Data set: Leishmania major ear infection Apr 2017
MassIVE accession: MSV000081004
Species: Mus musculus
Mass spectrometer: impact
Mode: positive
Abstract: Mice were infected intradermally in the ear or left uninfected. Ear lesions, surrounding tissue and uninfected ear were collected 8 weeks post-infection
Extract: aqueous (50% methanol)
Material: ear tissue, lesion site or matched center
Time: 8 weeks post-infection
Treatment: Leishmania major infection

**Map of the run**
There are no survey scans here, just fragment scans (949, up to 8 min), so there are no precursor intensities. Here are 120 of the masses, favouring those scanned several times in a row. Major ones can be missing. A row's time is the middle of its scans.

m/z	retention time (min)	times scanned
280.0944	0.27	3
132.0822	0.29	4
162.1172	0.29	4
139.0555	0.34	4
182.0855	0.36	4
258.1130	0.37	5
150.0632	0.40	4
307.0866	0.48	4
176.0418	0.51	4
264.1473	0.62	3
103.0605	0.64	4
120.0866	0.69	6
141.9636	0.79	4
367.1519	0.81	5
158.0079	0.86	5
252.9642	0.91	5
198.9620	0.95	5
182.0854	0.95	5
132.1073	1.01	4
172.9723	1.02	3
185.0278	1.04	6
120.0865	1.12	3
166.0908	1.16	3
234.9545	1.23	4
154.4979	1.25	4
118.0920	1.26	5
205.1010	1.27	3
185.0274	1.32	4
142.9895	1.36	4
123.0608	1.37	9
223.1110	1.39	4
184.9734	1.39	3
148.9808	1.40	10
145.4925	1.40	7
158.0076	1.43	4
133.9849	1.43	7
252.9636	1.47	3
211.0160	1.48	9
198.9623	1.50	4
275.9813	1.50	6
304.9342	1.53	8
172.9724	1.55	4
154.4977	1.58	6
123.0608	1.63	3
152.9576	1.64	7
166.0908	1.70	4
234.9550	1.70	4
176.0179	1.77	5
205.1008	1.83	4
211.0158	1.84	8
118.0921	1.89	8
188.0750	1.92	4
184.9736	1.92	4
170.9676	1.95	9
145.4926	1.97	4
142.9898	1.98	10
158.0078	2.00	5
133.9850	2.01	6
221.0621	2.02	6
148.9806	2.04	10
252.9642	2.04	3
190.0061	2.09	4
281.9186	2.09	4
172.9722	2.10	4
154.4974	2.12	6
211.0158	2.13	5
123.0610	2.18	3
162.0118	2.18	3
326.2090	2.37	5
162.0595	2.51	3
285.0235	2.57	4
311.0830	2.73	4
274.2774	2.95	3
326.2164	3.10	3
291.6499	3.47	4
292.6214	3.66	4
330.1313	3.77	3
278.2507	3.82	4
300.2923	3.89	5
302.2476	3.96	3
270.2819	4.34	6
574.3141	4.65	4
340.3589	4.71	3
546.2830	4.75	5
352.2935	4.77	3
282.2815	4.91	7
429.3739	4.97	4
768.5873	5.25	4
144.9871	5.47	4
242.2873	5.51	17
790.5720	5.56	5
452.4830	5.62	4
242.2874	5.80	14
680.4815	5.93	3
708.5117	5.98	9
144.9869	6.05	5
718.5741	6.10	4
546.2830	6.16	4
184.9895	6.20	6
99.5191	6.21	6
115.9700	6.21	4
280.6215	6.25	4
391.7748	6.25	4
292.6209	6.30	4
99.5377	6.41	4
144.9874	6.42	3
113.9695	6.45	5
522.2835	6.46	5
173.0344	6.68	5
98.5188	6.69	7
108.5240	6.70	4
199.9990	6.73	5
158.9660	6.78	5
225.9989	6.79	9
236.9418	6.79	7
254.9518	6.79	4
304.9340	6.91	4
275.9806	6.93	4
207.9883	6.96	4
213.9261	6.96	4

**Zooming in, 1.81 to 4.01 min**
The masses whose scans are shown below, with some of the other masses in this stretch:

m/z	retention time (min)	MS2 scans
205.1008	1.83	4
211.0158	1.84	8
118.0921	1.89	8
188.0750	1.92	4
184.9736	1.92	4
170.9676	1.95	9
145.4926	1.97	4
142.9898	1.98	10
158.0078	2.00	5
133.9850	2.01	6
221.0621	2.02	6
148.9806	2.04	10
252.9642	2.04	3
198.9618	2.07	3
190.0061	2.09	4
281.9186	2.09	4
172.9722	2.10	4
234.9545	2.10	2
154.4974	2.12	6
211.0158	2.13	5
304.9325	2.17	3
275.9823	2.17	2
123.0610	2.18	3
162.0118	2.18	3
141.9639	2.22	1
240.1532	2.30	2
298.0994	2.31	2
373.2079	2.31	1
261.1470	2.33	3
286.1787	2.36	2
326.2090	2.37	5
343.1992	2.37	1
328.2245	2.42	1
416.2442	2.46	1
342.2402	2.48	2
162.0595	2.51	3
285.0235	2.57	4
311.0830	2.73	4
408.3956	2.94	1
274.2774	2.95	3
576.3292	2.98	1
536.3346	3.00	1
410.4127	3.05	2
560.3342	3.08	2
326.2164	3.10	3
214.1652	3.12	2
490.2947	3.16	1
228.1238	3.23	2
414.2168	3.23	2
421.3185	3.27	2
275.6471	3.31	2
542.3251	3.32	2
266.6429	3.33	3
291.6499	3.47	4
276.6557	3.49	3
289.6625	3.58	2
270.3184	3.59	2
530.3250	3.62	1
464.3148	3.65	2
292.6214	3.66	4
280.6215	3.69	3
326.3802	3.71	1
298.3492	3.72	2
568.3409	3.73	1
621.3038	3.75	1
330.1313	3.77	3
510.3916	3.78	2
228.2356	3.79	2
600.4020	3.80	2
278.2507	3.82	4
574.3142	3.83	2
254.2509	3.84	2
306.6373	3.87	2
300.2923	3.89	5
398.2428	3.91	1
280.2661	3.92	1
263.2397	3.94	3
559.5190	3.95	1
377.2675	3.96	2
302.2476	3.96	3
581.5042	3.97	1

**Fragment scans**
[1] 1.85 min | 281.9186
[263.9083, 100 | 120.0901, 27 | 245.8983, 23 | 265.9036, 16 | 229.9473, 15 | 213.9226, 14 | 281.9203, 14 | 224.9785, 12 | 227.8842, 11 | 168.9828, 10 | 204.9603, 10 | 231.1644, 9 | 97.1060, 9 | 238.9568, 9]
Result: Neutral losses: H2O to 263.9083, 2 H2O to 245.8983. No formula scored well. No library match.

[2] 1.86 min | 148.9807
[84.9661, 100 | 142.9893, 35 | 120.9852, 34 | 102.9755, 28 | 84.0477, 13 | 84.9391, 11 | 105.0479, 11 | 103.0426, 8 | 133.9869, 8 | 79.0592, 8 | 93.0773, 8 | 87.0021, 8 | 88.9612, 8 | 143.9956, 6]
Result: Reads as inorganic or metal-containing ion. A better scan would help confirm this. (p = 0.78)

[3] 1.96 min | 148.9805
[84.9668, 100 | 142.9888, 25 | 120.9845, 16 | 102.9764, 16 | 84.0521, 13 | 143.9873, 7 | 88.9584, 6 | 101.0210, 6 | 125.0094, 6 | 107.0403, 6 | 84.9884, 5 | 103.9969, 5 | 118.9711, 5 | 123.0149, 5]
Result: Reads as inorganic or metal-containing ion. A better scan would help confirm this. (p = 0.78)

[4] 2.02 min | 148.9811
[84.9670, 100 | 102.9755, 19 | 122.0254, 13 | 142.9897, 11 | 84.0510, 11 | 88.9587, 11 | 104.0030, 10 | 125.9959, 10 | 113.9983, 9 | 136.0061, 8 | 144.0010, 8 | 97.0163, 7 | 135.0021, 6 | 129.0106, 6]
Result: Reads as inorganic or metal-containing ion. A better scan would help confirm this. (p = 0.77)

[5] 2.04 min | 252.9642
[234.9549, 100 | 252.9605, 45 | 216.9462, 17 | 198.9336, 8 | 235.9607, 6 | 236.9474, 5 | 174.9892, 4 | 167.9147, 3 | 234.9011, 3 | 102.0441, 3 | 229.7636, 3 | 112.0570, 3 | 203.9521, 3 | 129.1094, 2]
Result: Reads as inorganic or metal-containing ion. (p = 0.80)

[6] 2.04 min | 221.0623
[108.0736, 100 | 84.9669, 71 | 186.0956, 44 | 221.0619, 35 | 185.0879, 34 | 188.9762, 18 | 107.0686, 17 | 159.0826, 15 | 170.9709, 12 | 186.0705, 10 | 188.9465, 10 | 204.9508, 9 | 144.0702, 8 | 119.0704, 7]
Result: Neutral losses: HCl to 185.0879. No formula scored well. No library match.

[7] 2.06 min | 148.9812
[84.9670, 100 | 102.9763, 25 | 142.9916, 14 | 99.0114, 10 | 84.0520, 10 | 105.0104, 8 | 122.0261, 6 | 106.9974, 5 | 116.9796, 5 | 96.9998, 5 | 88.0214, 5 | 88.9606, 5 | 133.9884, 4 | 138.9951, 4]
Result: Reads as inorganic or metal-containing ion. A better scan would help confirm this. (p = 0.77)

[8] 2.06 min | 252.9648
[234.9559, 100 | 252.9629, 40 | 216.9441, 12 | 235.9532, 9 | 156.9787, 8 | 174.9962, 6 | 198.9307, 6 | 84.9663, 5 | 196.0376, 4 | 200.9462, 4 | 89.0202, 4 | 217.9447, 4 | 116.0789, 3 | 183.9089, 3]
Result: Neutral losses: H2O to 234.9559, 2 H2O to 216.9441. Formula candidates: C6H5O9S+ 0.10. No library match.

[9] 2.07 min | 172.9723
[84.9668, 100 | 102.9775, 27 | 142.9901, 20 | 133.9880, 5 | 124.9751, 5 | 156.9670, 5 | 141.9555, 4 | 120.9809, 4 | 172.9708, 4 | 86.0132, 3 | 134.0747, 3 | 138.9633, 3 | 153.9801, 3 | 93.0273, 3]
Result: Reads as inorganic or metal-containing ion. (p = 0.80)

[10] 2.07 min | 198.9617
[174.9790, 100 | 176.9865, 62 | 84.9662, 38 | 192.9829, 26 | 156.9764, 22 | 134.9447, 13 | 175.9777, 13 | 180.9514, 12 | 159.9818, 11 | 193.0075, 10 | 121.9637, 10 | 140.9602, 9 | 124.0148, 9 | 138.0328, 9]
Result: Neutral losses: H2O to 180.9514. No formula scored well. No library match.

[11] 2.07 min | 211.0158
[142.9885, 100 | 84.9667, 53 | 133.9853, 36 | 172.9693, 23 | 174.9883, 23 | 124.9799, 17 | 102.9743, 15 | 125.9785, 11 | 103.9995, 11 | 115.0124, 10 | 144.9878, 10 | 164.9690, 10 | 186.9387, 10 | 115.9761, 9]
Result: Reads as inorganic or metal-containing ion. (p = 0.80)

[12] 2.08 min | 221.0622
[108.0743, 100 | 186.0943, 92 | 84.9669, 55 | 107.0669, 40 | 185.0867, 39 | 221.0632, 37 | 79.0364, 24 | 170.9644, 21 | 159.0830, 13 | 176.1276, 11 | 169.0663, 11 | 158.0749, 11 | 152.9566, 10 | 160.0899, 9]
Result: Neutral losses: HCl to 185.0867. Best ion formula, uncertain: C9H15Cl2N2+. A better scan would help confirm this. Some main peaks are unassigned, so the spectrum may be mixed.

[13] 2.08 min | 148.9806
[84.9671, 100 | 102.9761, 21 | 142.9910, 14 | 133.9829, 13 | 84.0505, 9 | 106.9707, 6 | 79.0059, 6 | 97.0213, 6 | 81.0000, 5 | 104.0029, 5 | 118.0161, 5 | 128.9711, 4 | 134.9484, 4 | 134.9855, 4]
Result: Reads as inorganic or metal-containing ion. A better scan would help confirm this. (p = 0.74)

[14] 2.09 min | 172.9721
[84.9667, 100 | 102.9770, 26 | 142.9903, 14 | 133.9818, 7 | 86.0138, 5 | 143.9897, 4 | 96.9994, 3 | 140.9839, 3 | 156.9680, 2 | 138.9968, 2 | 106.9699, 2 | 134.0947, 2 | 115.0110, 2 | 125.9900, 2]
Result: Reads as inorganic or metal-containing ion. (p = 0.80)

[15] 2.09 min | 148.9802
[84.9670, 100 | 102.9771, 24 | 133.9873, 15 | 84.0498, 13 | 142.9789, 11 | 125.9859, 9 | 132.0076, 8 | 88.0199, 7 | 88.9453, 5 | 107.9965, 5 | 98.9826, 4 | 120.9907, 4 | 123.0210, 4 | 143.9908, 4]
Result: Reads as inorganic or metal-containing ion. A better scan would help confirm this. (p = 0.78)

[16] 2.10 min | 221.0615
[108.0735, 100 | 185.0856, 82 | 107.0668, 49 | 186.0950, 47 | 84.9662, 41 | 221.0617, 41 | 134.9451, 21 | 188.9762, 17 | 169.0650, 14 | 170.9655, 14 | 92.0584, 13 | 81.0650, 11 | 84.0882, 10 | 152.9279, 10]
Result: Neutral losses: HCl to 185.0856. Best ion formula, uncertain: C9H15Cl2N2+. A better scan would help confirm this. Some main peaks are unassigned, so the spectrum may be mixed.

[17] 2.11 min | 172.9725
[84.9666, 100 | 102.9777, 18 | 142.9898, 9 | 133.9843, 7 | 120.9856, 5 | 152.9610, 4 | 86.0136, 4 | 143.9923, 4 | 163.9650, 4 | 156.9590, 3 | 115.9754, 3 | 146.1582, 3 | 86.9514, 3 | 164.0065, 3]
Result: Reads as inorganic or metal-containing ion. (p = 0.80)

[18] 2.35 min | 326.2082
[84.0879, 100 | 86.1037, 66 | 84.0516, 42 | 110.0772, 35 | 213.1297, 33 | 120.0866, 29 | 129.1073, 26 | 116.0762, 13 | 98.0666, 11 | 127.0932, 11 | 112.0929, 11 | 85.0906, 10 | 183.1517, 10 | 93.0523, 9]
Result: Best ion formula, uncertain: C16H28N3O4+. This spectrum alone may not be enough to confirm it. Some main peaks are unassigned, so the spectrum may be mixed.

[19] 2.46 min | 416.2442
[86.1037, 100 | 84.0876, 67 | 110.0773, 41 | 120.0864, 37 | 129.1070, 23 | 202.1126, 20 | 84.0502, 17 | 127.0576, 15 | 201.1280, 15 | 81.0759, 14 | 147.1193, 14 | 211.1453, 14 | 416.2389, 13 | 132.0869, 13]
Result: No formula scored well. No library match.

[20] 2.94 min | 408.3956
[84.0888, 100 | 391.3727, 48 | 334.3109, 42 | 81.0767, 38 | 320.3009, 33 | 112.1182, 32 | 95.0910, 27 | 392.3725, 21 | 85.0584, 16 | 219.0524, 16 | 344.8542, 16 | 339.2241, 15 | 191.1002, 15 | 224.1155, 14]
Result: Neutral losses: NH3 to 391.3727. No formula scored well. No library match.

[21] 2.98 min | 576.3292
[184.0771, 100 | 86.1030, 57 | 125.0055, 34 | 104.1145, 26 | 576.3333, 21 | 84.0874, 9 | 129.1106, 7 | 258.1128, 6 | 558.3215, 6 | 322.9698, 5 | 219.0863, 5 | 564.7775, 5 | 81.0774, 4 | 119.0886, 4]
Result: A weak lead: PC 20:3;O, C28H50NO9P, [M+H]+.

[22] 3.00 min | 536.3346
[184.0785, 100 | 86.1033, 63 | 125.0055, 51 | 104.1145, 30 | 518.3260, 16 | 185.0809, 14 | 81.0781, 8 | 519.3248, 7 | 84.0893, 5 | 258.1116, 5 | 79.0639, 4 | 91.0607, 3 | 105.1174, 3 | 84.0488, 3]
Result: Neutral losses: H2O to 518.3260. Best ion formula, uncertain: C26H51NO8P+. A better scan would help confirm this. Some main peaks are unassigned, so the spectrum may be mixed.

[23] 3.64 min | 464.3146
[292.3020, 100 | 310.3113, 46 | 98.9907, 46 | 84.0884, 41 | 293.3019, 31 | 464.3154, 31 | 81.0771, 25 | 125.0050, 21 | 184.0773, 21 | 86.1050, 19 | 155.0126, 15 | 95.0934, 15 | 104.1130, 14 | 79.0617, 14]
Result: Probably LPE O-18:2, C23H46NO6P, as [M+H]+.

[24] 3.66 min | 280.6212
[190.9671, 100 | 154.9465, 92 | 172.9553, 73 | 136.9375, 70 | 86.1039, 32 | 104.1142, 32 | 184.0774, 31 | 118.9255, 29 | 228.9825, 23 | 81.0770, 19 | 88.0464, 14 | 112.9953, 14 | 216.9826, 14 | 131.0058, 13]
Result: Reads as inorganic or metal-containing ion. (p = 0.80)

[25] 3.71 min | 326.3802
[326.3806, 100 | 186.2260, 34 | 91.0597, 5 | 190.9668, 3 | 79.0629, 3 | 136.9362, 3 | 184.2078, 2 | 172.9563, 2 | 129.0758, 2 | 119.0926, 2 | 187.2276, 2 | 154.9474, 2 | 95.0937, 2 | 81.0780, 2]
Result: Ion formula C22H48N+; adduct and structure open. A better scan would help confirm this.

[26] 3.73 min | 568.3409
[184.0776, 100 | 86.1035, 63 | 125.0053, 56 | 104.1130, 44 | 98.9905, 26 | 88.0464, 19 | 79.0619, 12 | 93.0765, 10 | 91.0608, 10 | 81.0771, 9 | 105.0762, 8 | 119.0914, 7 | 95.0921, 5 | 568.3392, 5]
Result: A weak lead: LPC 22:6, C30H50NO7P, [M+H]+. Some main peaks are unassigned, so the spectrum may be mixed.

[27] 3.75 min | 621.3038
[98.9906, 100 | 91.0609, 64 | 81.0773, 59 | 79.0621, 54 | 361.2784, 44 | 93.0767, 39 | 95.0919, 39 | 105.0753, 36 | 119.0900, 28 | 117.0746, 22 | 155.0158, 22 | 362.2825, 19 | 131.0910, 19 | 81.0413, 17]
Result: No formula scored well. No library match.

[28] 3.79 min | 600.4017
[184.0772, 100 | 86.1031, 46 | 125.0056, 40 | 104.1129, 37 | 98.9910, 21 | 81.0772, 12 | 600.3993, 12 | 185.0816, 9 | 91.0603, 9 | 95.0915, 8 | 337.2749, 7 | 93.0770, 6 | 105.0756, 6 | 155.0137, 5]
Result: C32H59NO7P+; most likely C32H58NO7P as [M+H]+. No structure assigned. Some main peaks are unassigned, so the spectrum may be mixed.

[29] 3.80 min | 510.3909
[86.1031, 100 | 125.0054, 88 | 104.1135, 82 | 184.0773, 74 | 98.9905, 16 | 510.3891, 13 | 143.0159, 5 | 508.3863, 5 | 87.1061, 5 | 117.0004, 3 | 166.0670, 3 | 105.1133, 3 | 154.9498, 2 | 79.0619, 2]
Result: Ion formula C26H57NO6P+; adduct and structure open. Some main peaks are unassigned, so the spectrum may be mixed.

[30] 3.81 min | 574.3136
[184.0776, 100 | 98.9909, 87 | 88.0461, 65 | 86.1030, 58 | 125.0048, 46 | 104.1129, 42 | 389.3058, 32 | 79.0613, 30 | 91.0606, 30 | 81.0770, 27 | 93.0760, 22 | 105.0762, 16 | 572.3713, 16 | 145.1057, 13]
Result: Best ion formula, uncertain: C28H49NO9P+. A better scan would help confirm this. Some main peaks are unassigned, so the spectrum may be mixed.

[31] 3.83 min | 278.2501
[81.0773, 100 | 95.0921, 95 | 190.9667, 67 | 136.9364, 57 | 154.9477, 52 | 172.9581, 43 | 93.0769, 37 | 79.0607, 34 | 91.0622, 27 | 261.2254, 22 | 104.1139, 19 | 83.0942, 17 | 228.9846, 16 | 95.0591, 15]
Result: Neutral losses: NH3 to 261.2254. Best ion formula, uncertain: C18H32NO+. A better scan would help confirm this. Some main peaks are unassigned, so the spectrum may be mixed.

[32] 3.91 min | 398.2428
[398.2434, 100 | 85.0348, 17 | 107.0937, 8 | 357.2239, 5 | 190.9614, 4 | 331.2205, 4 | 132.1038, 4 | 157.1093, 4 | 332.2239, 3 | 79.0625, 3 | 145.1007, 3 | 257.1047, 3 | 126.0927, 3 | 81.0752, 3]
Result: No formula scored well. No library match.

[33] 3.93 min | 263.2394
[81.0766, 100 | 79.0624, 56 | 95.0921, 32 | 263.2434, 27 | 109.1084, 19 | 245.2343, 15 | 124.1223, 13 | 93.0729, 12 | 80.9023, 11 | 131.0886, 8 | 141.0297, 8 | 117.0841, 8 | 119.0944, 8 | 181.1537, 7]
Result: Best ion formula, uncertain: C18H31O+. A better scan would help confirm this. Some main peaks are unassigned, so the spectrum may be mixed.

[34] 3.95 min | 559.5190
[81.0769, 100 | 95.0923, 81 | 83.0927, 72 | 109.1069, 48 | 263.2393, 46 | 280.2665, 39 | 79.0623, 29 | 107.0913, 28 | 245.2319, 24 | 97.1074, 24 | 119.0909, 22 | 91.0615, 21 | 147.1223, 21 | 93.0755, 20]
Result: Best ion formula, uncertain: C36H67N2O2+. This ion alone may not settle the call. Some main peaks are unassigned, so the spectrum may be mixed.

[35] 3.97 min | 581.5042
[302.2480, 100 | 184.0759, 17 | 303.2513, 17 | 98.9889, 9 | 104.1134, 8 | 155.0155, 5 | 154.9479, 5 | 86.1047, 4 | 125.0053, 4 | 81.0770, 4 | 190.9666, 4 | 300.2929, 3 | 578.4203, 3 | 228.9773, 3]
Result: Best ion formula, uncertain: C36H66N2NaO2+. This spectrum alone may not be enough to confirm it. (p = 0.59)

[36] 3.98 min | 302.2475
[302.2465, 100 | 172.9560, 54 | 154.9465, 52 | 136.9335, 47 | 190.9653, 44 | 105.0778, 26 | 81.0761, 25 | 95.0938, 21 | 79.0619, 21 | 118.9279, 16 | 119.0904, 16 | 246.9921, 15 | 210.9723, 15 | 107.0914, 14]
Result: Best ion formula, uncertain: C20H32NO+. A better scan would help confirm this. Some main peaks are unassigned, so the spectrum may be mixed.

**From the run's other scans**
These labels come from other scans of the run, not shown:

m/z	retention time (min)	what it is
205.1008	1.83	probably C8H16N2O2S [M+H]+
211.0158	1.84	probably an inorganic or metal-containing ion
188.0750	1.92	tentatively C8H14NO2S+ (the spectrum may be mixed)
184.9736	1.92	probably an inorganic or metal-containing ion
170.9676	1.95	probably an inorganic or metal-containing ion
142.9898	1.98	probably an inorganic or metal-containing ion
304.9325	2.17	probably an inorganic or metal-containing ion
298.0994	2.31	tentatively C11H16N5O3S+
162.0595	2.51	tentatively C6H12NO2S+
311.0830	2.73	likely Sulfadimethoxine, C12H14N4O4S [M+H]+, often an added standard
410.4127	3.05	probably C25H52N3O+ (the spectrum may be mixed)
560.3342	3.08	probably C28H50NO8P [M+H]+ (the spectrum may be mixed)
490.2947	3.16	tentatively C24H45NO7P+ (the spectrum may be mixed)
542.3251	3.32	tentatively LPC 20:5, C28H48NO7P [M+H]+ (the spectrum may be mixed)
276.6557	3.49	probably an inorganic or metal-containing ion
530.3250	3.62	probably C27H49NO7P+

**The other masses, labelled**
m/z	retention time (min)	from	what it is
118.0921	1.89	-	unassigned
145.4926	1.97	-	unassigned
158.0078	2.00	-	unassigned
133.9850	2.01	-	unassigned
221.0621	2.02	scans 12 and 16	tentatively C9H15Cl2N2+ (the spectrum may be mixed)
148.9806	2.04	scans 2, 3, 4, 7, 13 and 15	probably an inorganic or metal-containing ion
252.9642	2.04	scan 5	probably an inorganic or metal-containing ion
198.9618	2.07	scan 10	unassigned
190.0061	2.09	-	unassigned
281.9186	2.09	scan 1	unassigned
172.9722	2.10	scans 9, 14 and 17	probably an inorganic or metal-containing ion
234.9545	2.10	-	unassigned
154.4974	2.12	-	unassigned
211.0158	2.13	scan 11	probably an inorganic or metal-containing ion
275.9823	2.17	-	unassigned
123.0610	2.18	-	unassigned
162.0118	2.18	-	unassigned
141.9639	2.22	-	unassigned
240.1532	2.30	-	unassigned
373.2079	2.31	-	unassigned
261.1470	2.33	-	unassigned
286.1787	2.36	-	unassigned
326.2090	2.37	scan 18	tentatively C16H28N3O4+ (the spectrum may be mixed)
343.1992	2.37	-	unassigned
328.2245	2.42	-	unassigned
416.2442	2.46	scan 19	unassigned
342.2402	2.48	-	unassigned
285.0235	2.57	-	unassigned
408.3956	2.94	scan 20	unassigned
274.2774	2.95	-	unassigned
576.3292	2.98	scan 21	tentatively PC 20:3;O, C28H50NO9P [M+H]+
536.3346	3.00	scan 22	tentatively C26H51NO8P+ (the spectrum may be mixed)
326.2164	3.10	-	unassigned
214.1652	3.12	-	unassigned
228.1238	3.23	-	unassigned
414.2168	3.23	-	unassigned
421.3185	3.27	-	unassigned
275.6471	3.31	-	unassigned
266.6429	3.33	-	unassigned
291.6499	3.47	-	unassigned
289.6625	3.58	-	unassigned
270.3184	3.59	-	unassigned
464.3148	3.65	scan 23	likely LPE O-18:2, C23H46NO6P [M+H]+
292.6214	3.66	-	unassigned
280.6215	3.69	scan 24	probably an inorganic or metal-containing ion
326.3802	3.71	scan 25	probably C22H48N+
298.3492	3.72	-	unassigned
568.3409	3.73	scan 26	tentatively LPC 22:6, C30H50NO7P [M+H]+ (the spectrum may be mixed)
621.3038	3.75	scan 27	unassigned
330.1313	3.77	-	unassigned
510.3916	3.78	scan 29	probably C26H57NO6P+ (the spectrum may be mixed)
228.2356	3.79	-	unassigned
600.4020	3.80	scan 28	probably C32H58NO7P [M+H]+ (the spectrum may be mixed)
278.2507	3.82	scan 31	tentatively C18H32NO+ (the spectrum may be mixed)
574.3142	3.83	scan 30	tentatively C28H49NO9P+ (the spectrum may be mixed)
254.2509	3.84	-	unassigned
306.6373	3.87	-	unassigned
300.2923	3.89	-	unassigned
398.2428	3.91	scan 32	unassigned
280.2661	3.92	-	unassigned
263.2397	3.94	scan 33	tentatively C18H31O+ (the spectrum may be mixed)
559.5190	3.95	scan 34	tentatively C36H67N2O2+ (the spectrum may be mixed)
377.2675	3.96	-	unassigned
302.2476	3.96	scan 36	tentatively C20H32NO+ (the spectrum may be mixed)
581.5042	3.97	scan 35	tentatively C36H66N2NaO2+